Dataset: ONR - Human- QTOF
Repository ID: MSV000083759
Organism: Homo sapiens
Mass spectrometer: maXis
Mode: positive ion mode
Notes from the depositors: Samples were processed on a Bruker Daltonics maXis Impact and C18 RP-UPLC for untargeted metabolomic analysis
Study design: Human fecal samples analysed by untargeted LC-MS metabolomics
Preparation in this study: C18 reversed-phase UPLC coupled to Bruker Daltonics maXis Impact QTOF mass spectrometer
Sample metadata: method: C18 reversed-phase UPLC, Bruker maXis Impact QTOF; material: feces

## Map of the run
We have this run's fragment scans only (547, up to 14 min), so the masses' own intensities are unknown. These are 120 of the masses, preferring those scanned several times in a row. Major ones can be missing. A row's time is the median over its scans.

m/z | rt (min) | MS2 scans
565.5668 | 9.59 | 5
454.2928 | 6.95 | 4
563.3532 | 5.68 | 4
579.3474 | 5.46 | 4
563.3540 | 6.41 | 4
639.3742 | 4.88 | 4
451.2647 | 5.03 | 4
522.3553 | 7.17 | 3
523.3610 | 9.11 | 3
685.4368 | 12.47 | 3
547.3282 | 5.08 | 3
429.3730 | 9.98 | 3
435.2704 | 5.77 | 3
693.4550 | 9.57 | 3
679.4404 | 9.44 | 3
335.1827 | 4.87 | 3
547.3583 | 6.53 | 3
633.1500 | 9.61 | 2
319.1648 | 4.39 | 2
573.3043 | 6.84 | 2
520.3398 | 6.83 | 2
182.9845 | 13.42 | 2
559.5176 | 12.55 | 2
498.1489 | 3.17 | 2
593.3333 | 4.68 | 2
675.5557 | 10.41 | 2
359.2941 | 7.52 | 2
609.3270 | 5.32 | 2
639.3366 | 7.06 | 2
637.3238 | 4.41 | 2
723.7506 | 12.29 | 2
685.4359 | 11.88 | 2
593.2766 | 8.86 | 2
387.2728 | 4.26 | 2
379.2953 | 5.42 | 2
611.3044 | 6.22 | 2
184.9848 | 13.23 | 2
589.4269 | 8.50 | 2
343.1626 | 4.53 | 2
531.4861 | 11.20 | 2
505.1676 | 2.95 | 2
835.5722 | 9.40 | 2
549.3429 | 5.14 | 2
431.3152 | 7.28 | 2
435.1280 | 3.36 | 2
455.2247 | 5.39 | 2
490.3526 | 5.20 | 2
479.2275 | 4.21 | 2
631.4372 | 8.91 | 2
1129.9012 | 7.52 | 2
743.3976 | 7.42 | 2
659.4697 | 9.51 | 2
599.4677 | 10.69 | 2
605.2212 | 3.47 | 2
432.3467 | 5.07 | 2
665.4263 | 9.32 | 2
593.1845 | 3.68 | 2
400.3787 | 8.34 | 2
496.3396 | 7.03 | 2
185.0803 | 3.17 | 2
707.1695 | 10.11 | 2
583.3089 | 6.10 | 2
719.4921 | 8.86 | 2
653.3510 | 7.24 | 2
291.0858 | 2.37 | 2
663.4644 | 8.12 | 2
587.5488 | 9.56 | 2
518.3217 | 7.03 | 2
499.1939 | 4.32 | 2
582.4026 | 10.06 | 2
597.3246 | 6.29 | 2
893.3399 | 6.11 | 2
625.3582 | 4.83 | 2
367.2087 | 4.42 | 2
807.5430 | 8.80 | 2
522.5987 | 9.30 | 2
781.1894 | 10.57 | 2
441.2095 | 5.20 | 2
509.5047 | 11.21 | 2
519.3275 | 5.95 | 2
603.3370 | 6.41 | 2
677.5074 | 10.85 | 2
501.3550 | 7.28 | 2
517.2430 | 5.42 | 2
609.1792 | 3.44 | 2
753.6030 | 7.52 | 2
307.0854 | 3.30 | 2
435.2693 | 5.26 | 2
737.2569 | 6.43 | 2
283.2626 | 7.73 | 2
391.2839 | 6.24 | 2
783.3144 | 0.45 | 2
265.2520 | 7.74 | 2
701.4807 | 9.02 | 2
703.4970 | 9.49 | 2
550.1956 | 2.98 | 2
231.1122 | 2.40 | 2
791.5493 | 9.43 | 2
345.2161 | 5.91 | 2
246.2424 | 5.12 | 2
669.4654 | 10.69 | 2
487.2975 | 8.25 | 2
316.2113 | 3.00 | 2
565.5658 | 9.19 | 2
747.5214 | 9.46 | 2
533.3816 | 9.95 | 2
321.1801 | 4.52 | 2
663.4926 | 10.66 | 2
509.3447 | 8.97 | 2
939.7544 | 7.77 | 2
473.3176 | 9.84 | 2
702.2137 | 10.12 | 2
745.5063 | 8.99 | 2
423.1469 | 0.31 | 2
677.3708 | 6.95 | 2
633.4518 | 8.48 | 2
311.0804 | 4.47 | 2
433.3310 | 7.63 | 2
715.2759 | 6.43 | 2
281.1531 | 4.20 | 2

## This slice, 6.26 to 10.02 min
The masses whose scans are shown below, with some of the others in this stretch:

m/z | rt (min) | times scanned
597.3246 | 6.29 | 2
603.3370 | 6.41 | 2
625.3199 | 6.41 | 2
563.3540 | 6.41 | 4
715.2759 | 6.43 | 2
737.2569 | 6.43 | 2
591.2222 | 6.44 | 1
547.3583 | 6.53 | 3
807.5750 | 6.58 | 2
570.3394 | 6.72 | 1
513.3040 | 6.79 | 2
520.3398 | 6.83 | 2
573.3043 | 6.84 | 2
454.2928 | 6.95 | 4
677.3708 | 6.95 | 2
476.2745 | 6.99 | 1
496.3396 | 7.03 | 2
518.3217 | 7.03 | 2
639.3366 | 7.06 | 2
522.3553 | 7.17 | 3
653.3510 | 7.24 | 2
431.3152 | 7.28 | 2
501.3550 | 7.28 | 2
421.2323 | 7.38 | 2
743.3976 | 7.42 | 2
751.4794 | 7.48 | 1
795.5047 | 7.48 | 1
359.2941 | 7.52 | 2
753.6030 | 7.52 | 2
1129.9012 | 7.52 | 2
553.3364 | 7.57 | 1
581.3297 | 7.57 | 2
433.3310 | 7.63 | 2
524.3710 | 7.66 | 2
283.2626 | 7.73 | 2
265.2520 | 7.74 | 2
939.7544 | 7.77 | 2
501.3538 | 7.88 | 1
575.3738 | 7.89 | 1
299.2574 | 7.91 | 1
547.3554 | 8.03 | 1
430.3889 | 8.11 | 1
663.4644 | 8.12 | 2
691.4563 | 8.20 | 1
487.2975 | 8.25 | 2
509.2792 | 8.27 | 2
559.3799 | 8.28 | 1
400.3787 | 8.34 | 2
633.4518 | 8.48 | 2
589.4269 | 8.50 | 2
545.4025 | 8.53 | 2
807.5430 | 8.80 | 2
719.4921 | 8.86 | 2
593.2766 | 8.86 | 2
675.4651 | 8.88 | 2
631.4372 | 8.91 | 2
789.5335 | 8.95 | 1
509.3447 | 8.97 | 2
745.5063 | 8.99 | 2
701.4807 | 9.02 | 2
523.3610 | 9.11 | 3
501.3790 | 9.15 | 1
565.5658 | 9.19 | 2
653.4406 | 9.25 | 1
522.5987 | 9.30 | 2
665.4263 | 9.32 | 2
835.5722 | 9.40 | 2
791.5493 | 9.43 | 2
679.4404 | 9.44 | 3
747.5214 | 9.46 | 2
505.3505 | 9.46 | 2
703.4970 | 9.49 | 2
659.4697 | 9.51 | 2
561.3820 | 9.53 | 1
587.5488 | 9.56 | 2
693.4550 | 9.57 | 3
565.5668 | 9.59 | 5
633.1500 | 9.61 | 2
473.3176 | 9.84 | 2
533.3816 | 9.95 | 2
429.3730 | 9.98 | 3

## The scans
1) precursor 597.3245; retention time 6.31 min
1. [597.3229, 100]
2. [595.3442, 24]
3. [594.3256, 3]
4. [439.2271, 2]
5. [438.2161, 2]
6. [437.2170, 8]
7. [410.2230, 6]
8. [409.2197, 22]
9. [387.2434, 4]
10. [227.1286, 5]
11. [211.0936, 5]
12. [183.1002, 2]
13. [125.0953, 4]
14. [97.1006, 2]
Tentative composition C29H50NaO11+. This ion alone may not settle the call.

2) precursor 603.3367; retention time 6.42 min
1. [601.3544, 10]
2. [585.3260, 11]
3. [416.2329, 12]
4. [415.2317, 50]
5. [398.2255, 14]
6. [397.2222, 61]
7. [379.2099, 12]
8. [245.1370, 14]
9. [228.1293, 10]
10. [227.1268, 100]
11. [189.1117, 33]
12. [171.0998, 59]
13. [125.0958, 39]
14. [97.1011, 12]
Tentative composition C30H51O12+.
Peak formulas, by exact mass: m/z 97.1011 C7H13+ | m/z 125.0958 C8H13O+ | m/z 189.1117 C9H17O4+ | m/z 227.1268 C12H19O4+ | m/z 245.1370 C12H21O5+ | m/z 379.2099 C21H31O6+ | m/z 397.2222 C21H33O7+ | m/z 415.2317 C21H35O8+ | m/z 585.3260 C30H49O11+ (loss of H2O)

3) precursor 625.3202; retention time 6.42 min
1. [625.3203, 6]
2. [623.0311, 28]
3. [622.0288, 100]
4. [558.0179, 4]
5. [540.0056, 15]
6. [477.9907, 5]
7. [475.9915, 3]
Tentative composition C30H50NaO12+. This scan alone may not settle the call. Some main peaks are unassigned, so the spectrum may be mixed.

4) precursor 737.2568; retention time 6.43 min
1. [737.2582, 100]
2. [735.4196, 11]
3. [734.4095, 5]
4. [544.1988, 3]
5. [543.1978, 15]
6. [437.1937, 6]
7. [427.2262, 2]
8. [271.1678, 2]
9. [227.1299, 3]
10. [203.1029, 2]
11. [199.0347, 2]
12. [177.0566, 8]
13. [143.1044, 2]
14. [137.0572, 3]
Ion formula C40H42NaO12+; adduct and structure open. This scan alone may not settle the call.

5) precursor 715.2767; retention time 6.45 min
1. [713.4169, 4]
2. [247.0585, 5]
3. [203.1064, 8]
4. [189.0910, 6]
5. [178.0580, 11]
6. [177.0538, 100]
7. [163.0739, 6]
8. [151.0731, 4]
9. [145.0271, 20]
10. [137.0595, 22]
Likely formula C40H42O12 ([M+H]+, ion C40H43O12+). Class: Dibenzylbutane lignans.
Peak formulas, by exact mass: m/z 137.0595 C8H9O2+ | m/z 177.0538 C10H9O3+ | m/z 189.0910 C12H13O2+ | m/z 203.1064 C13H15O2+ | m/z 247.0585 C13H11O5+

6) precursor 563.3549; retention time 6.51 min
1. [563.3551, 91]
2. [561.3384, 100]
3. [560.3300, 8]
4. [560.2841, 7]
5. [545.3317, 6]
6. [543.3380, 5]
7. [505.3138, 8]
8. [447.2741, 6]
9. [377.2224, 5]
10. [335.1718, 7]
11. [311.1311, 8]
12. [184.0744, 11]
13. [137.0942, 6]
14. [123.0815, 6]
Tentative composition C30H52NaO8+.

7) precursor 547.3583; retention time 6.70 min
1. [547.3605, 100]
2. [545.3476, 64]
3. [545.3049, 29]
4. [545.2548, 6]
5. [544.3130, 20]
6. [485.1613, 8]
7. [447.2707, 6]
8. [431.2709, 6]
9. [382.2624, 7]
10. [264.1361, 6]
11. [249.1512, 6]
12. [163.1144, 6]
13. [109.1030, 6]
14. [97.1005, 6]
By mass alone: 97.1005 C7H13+.

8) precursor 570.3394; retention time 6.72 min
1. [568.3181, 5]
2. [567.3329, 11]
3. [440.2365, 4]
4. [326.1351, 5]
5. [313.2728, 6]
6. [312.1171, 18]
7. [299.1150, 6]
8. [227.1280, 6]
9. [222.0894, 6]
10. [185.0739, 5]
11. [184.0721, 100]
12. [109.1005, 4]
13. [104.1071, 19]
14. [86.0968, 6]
By mass alone: 104.1071 C5H14NO+, 86.0968 C5H12N+. Commonly read as 104.1071 (choline), though other structures fit. Tentative formulas, best first: C31H49NNaO7+, score 0.11.

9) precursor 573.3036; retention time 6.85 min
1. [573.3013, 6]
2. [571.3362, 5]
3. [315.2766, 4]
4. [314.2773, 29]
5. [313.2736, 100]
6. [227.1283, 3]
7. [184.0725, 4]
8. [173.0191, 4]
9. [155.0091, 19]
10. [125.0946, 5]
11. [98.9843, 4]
Likely the lipid LPI 16:0 (C25H49O12P, [M+H]+).
Peak formulas, by exact mass: m/z 98.9843 H4O4P+ | m/z 155.0091 C3H8O5P+ | m/z 313.2736 C19H37O3+ | m/z 573.3013 precursor

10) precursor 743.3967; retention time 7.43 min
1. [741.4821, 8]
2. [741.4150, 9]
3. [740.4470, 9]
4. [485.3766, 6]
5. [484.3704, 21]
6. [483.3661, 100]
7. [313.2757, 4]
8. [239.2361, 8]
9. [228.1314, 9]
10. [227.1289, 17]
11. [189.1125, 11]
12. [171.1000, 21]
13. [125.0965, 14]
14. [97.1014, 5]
Tentatively the lipid PI 25:1;O2 (C34H63O15P, [M+H]+).
Peak formulas, by exact mass: m/z 97.1014 C7H13+ | m/z 125.0965 C8H13O+ | m/z 189.1125 C9H17O4+ | m/z 239.2361 C16H31O+ | m/z 483.3661 C28H51O6+

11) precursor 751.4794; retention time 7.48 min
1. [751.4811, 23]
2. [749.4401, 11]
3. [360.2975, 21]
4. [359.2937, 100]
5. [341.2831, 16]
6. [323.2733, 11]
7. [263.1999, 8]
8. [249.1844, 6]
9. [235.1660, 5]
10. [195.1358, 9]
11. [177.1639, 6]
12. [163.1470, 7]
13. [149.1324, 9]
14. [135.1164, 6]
By mass alone: 163.1470 C12H19+, 149.1324 C11H17+, 135.1164 C10H15+.

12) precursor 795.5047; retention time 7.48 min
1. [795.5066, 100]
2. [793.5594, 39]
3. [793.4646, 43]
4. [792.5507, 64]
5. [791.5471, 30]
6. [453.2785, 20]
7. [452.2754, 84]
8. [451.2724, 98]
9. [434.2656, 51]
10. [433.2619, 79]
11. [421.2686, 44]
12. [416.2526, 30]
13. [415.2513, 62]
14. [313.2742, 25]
Unassigned.

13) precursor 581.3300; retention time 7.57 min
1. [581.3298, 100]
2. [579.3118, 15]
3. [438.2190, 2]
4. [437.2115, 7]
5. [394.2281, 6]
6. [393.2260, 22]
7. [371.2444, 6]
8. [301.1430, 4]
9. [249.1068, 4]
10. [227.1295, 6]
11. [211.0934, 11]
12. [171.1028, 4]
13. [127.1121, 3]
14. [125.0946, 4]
Tentative composition C29H50NaO10+.
Peak formulas, by exact mass: m/z 127.1121 C8H15O+ | m/z 211.0934 C9H16NaO4+ | m/z 301.1430 C18H21O4+ | m/z 437.2115 C21H34NaO8+ | m/z 438.2190 C21H35NaO8+• | m/z 581.3298 precursor

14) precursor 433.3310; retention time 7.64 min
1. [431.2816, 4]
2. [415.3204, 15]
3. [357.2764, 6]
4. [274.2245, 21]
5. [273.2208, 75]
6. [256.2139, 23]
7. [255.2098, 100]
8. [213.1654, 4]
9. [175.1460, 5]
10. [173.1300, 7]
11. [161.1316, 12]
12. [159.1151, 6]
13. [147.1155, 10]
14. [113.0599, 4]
Likely formula C27H44O4 ([M+H]+, ion C27H45O4+). This scan alone may not settle the call.
Peak formulas, by exact mass: m/z 147.1155 C11H15+ | m/z 161.1316 C12H17+ | m/z 255.2098 C19H27+ | m/z 273.2208 C19H29O+ | m/z 357.2764 C24H37O2+ (loss of C3H8O2) | m/z 415.3204 C27H43O3+ (loss of H2O)

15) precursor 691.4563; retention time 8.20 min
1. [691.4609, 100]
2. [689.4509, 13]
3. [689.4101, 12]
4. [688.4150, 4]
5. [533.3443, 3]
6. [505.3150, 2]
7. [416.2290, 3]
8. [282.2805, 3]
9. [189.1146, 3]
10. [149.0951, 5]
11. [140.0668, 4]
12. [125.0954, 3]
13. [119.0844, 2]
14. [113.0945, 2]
Tentative composition C34H68NaO12+. This ion alone may not settle the call.

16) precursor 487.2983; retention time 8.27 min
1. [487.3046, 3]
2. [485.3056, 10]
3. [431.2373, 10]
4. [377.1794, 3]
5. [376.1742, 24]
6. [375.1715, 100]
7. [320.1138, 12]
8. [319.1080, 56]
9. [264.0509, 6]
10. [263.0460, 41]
[M+H]+ of C29H43O4P; best candidate, uncertain: CC(C)(C)c1cc2c(c(C(C)(C)C)c1)OP(=O)(O)Oc1c(cc(C(C)(C)C)cc1C(C)(C)C)C2. Class: Organic phosphoric acids and derivatives.
Structure candidates for C29H43O4P [M+H]+, most likely first: CC(C)(C)c1cc2c(c(C(C)(C)C)c1)OP(=O)(O)Oc1c(cc(C(C)(C)C)cc1C(C)(C)C)C2 0.53 | CC(C)(C)c1ccc2c(C(C)(C)C)c1Cc1c(C(C)(C)C)ccc(c1C(C)(C)C)OP(=O)(O)O2 0.04 | COP1(=O)Oc2c(cc(C(C)(C)C)cc2C(C)(C)C)-c2cc(C(C)(C)C)cc(C(C)(C)C)c2O1 0.04 | CC(C)(C)c1cc2c(c(C(C)(C)C)c1)Cc1c(cc(C(C)(C)C)cc1C(C)(C)C)OP(=O)(O)O2 0.04 | other 0.35
Peak formulas, by exact mass: m/z 263.0460 C13H12O4P+ | m/z 319.1080 C17H20O4P+ | m/z 375.1715 C21H28O4P+

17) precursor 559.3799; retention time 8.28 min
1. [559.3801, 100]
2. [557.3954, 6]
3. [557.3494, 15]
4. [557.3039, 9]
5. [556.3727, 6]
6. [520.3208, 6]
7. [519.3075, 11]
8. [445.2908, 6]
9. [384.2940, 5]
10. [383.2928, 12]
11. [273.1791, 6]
Ion formula C28H56NaO9+; adduct and structure open. This ion alone may not settle the call.

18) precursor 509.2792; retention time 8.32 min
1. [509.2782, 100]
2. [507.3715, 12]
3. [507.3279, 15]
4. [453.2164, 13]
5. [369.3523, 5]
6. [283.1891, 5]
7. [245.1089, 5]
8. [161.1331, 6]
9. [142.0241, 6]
Elutes with scan 16, and the two masses fit one molecule, C29H43O4P, as [M+H]+ there and [M+Na]+ here. The ion is then C29H43NaO4P+.

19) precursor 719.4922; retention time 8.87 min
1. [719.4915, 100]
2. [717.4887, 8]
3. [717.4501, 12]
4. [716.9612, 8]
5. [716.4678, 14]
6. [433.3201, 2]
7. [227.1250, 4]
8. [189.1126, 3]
Tentative composition C36H72NaO12+. This ion alone may not settle the call.

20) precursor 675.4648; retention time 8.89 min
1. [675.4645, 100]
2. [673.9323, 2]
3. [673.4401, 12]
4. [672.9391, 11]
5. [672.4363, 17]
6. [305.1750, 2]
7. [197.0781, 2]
Tentative composition C34H68NaO11+.

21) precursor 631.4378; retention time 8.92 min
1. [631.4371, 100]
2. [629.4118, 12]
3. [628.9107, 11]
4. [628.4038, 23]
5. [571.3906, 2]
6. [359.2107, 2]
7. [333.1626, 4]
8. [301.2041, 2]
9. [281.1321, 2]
Tentative composition C32H64NaO10+.

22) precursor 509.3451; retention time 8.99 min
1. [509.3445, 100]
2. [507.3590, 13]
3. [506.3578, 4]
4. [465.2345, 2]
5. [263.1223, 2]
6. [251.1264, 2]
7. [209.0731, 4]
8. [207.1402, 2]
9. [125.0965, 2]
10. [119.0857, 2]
Tentative composition C27H50NaO7+. This scan alone may not settle the call.

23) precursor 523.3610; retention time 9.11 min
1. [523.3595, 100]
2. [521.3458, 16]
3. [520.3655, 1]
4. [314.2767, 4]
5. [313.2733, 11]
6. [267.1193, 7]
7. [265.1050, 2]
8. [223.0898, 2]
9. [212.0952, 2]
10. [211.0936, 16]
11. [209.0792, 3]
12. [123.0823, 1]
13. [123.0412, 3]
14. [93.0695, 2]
Tentative composition C28H52NaO7+.
Peak formulas, by exact mass: m/z 93.0695 C7H9+ | m/z 123.0412 C5H8NaO2+ | m/z 209.0792 C11H13O4+ | m/z 211.0936 C9H16NaO4+ | m/z 267.1193 C12H20NaO5+ | m/z 313.2733 C19H37O3+ | m/z 523.3595 precursor

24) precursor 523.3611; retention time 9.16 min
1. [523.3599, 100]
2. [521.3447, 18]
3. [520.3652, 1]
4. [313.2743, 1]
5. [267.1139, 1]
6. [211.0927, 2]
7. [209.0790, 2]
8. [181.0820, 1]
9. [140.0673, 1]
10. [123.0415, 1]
Tentative composition C28H52NaO7+.

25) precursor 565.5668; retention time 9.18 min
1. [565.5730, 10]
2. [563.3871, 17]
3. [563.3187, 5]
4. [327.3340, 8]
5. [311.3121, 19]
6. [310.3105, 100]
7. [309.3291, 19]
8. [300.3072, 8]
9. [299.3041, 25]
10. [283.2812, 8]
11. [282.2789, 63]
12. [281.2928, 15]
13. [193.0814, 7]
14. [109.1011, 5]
[M+H]+ of C36H72N2O2; probably N-[2-(hexadecanoylamino)ethyl]octadecanamide, CCCCCCCCCCCCCCCCCC(=O)NCCNC(=O)CCCCCCCCCCCCCCC or a near isomer. Class: Fatty Acyls. This scan alone may not settle the call.
Peak formulas, by exact mass: m/z 109.1011 C8H13+ | m/z 282.2789 C18H36NO+ | m/z 299.3041 C18H39N2O+ | m/z 310.3105 C20H40NO+

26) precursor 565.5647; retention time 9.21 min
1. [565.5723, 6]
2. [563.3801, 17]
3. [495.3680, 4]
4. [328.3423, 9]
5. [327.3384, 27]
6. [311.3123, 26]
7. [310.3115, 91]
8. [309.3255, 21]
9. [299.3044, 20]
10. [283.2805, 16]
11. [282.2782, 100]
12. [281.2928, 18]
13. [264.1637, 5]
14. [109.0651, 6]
[M+H]+ of C36H72N2O2; probably N-[2-(hexadecanoylamino)ethyl]octadecanamide, CCCCCCCCCCCCCCCCCC(=O)NCCNC(=O)CCCCCCCCCCCCCCC or a near isomer. Class: Fatty Acyls.
Peak formulas, by exact mass: m/z 109.0651 C7H9O+ | m/z 282.2782 C18H36NO+ | m/z 299.3044 C18H39N2O+ | m/z 309.3255 C20H41N2+ | m/z 310.3115 C20H40NO+

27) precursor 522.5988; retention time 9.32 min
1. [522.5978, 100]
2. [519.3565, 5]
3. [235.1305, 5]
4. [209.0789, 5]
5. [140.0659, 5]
Tentative composition C36H76N+. This scan alone may not settle the call.

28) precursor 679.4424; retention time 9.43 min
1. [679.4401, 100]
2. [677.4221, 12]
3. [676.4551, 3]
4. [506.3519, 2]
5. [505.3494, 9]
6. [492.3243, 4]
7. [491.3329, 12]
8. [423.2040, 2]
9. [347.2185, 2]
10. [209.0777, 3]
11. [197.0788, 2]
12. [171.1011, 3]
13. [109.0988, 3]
Ion formula C36H64NaO10+; adduct and structure open. Class: Glycerolipids. This scan alone may not settle the call.
Peak formulas, by exact mass: m/z 171.1011 C9H15O3+ | m/z 197.0788 C8H14NaO4+ | m/z 209.0777 C9H14NaO4+ | m/z 347.2185 C19H32NaO4+ | m/z 679.4401 precursor

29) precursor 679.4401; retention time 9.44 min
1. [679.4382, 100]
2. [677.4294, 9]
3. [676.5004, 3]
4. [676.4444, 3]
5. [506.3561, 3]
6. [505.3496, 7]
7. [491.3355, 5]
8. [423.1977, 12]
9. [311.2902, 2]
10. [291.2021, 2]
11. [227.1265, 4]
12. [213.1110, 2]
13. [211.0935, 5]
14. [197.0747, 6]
Tentative composition C36H64NaO10+.
Peak formulas, by exact mass: m/z 211.0935 C9H16NaO4+ | m/z 213.1110 C11H17O4+ | m/z 227.1265 C12H19O4+ | m/z 423.1977 C20H32NaO8+ | m/z 679.4382 precursor

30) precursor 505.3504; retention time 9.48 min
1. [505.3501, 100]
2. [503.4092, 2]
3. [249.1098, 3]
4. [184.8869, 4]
Tentative composition C28H50NaO6+. This scan alone may not settle the call.

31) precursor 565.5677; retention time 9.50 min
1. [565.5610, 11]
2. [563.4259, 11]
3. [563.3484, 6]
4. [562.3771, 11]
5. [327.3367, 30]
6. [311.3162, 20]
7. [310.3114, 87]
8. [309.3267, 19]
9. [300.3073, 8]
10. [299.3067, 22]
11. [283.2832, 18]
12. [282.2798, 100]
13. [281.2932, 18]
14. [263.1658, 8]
[M+H]+ of C36H72N2O2; probably N-[2-(hexadecanoylamino)ethyl]octadecanamide, CCCCCCCCCCCCCCCCCC(=O)NCCNC(=O)CCCCCCCCCCCCCCC or a near isomer. Class: Fatty Acyls.
Peak formulas, by exact mass: m/z 281.2932 C18H37N2+ | m/z 282.2798 C18H36NO+ | m/z 299.3067 C18H39N2O+ | m/z 309.3267 C20H41N2+ | m/z 310.3114 C20H40NO+ | m/z 327.3367 C20H43N2O+ | m/z 565.5610 precursor

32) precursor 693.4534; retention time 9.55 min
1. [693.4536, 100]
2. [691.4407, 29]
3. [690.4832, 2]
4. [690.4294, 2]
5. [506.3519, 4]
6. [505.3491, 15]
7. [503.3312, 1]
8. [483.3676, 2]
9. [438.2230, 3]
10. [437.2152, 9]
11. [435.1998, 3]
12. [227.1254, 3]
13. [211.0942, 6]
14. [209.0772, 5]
Ion formula C37H66NaO10+; adduct and structure open. Class: Glycerolipids.
Peak formulas, by exact mass: m/z 209.0772 C9H14NaO4+ | m/z 211.0942 C9H16NaO4+ | m/z 227.1254 C10H20NaO4+ | m/z 435.1998 C21H32NaO8+ | m/z 437.2152 C21H34NaO8+ | m/z 483.3676 C28H51O6+ | m/z 503.3312 C28H48NaO6+ | m/z 693.4536 precursor

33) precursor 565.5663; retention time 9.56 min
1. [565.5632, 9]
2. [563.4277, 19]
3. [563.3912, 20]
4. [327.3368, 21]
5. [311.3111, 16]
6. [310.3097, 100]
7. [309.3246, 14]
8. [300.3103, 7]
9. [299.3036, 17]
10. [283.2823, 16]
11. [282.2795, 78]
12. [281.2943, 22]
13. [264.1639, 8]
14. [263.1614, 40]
[M+H]+ of C36H72N2O2; probably N-[2-(hexadecanoylamino)ethyl]octadecanamide, CCCCCCCCCCCCCCCCCC(=O)NCCNC(=O)CCCCCCCCCCCCCCC or a near isomer. Class: Fatty Acyls.
Peak formulas, by exact mass: m/z 281.2943 C18H37N2+ | m/z 282.2795 C18H36NO+ | m/z 299.3036 C18H39N2O+ | m/z 309.3246 C20H41N2+ | m/z 310.3097 C20H40NO+ | m/z 327.3368 C20H43N2O+ | m/z 565.5632 precursor

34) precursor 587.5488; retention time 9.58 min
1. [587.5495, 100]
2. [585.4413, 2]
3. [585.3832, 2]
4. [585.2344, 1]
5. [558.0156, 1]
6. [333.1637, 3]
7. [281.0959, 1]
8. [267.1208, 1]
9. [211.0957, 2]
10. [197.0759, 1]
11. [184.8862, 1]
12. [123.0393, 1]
Comes out with scan 31, and the two masses fit one molecule, C36H72N2O2, as [M+H]+ there and [M+Na]+ here. That would make the ion C36H72N2NaO2+.

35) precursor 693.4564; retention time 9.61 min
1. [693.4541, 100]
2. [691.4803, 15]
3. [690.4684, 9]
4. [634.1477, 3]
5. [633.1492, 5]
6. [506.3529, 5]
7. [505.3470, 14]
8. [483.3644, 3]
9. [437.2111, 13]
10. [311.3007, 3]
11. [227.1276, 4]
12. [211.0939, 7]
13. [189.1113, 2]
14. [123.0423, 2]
Ion formula C37H66NaO10+; adduct and structure open. This scan alone may not settle the call.

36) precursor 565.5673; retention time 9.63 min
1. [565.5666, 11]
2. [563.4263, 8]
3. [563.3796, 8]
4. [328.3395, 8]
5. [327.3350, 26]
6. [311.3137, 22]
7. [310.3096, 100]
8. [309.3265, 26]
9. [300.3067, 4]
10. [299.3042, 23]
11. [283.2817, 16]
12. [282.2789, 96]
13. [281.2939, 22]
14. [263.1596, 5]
[M+H]+ of C36H72N2O2; probably N-[2-(hexadecanoylamino)ethyl]octadecanamide, CCCCCCCCCCCCCCCCCC(=O)NCCNC(=O)CCCCCCCCCCCCCCC or a near isomer. Class: Fatty Acyls.
Peak formulas, by exact mass: m/z 281.2939 C18H37N2+ | m/z 282.2789 C18H36NO+ | m/z 299.3042 C18H39N2O+ | m/z 309.3265 C20H41N2+ | m/z 310.3096 C20H40NO+ | m/z 327.3350 C20H43N2O+ | m/z 565.5666 precursor

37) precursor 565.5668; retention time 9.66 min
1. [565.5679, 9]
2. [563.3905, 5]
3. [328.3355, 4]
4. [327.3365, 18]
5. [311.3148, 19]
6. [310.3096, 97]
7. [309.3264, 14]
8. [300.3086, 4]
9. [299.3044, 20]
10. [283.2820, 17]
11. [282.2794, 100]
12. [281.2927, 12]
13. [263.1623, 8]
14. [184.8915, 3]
[M+H]+ of C36H72N2O2; probably N-[2-(hexadecanoylamino)ethyl]octadecanamide, CCCCCCCCCCCCCCCCCC(=O)NCCNC(=O)CCCCCCCCCCCCCCC or a near isomer. Class: Fatty Acyls.
Peak formulas, by exact mass: m/z 282.2794 C18H36NO+ | m/z 299.3044 C18H39N2O+ | m/z 309.3264 C20H41N2+ | m/z 310.3096 C20H40NO+ | m/z 327.3365 C20H43N2O+ | m/z 565.5679 precursor

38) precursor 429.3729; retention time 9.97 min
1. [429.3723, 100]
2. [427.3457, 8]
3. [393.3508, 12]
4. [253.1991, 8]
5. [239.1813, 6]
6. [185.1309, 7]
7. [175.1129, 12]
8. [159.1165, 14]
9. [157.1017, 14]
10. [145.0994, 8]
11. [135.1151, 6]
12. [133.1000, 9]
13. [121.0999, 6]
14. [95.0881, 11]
Ion formula C29H49O2+; adduct and structure open.

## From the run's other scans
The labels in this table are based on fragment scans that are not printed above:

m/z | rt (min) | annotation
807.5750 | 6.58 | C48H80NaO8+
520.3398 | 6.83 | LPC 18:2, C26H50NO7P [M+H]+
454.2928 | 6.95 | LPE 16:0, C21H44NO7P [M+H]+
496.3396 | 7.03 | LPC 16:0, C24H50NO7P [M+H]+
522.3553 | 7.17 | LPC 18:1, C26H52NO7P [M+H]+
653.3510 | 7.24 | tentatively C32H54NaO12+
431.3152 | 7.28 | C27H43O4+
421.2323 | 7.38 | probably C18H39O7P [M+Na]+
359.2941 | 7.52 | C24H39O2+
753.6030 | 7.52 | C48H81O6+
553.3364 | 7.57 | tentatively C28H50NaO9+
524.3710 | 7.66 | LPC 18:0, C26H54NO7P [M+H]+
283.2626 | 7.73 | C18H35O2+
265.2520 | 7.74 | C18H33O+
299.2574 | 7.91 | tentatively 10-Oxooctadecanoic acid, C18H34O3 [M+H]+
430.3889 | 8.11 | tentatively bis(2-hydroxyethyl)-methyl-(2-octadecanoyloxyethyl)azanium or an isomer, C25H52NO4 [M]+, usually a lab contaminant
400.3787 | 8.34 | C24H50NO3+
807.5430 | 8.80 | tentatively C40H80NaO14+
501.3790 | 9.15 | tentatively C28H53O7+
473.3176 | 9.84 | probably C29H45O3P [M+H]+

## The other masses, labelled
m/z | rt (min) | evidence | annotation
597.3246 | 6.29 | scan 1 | tentatively C29H50NaO11+
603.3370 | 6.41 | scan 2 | tentatively C30H51O12+
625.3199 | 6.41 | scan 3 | tentatively C30H50NaO12+ (the spectrum may be mixed)
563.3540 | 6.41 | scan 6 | tentatively C30H52NaO8+
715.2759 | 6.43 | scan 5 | probably C40H42O12 [M+H]+
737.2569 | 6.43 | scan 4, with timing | probably [M+Na]+ of the molecule that gives 715.2759 (C40H42O12)
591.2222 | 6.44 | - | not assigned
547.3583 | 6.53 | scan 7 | not assigned
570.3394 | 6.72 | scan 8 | not assigned
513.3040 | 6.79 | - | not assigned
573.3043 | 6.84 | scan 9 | likely LPI 16:0, C25H49O12P [M+H]+
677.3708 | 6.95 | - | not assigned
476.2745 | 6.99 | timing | probably [M+Na]+ of the molecule that gives 454.2928 (LPE 16:0)
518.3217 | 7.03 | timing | probably [M+Na]+ of the molecule that gives 496.3396 (LPC 16:0)
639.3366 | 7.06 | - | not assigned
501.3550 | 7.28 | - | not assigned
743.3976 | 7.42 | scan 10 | tentatively PI 25:1;O2, C34H63O15P [M+H]+
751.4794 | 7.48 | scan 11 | not assigned
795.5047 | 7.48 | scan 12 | not assigned
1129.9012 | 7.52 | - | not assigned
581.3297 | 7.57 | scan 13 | tentatively C29H50NaO10+
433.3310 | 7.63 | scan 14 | probably C27H44O4 [M+H]+
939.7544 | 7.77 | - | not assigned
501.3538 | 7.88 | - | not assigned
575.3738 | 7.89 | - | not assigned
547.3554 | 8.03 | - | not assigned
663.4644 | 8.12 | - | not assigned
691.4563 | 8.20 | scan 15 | tentatively C34H68NaO12+
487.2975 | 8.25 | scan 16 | tentatively CC(C)(C)c1cc2c(c(C(C)(C)C)c1)OP(=O)(O)Oc1c(cc(C(C)(C)C)cc1C(C)(C)C)C2, C29H43O4P [M+H]+, usually a lab contaminant
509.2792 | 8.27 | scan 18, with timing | probably [M+Na]+ of the molecule that gives 487.2975 (C29H43O4P), usually a lab contaminant
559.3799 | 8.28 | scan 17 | probably C28H56NaO9+
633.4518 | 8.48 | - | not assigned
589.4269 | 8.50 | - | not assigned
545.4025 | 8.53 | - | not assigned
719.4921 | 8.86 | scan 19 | tentatively C36H72NaO12+
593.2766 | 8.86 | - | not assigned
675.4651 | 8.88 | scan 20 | tentatively C34H68NaO11+
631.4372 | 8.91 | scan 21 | tentatively C32H64NaO10+
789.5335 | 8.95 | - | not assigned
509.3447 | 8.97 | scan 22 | tentatively C27H50NaO7+
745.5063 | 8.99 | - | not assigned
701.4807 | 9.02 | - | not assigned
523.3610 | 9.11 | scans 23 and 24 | tentatively C28H52NaO7+
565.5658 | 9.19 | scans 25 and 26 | likely N-[2-(hexadecanoylamino)ethyl]octadecanamide or an isomer, C36H72N2O2 [M+H]+, usually a lab contaminant
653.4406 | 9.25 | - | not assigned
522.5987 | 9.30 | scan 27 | tentatively C36H76N+
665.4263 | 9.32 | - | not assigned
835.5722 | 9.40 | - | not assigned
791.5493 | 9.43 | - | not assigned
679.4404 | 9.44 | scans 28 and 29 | probably C36H64NaO10+
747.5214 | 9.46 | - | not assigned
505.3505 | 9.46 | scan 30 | tentatively C28H50NaO6+
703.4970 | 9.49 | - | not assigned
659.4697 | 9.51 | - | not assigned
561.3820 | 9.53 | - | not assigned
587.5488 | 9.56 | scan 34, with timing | probably [M+Na]+ of the molecule that gives 565.5668 (likely N-[2-(hexadecanoylamino)ethyl]octadecanamide or an isomer), usually a lab contaminant
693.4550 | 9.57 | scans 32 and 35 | C37H66NaO10+
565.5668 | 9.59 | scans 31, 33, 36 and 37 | likely N-[2-(hexadecanoylamino)ethyl]octadecanamide or an isomer, C36H72N2O2 [M+H]+, usually a lab contaminant
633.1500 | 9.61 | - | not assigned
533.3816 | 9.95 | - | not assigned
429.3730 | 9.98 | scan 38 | probably C29H49O2+

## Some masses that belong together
- At 6.43 min, 2 masses probably come from one molecule, C40H42O12: 715.2759 [M+H]+ and 737.2569 [M+Na]+.
- At 6.95 min, 2 masses probably come from one molecule, LPE 16:0 (C21H44NO7P): 454.2928 [M+H]+ and 476.2745 [M+Na]+.
- At 7.03 min, 2 masses probably come from one molecule, LPC 16:0 (C24H50NO7P): 496.3396 [M+H]+ and 518.3217 [M+Na]+.
- At 8.25 min, 2 masses probably come from one molecule, tentatively CC(C)(C)c1cc2c(c(C(C)(C)C)c1)OP(=O)(O)Oc1c(cc(C(C)(C)C)cc1C(C)(C)C)C2 (C29H43O4P), usually a lab contaminant: 487.2975 [M+H]+ and 509.2792 [M+Na]+.
- At 9.59 min, 2 masses probably come from one molecule, likely N-[2-(hexadecanoylamino)ethyl]octadecanamide or an isomer (C36H72N2O2), usually a lab contaminant: 565.5668 [M+H]+ and 587.5488 [M+Na]+.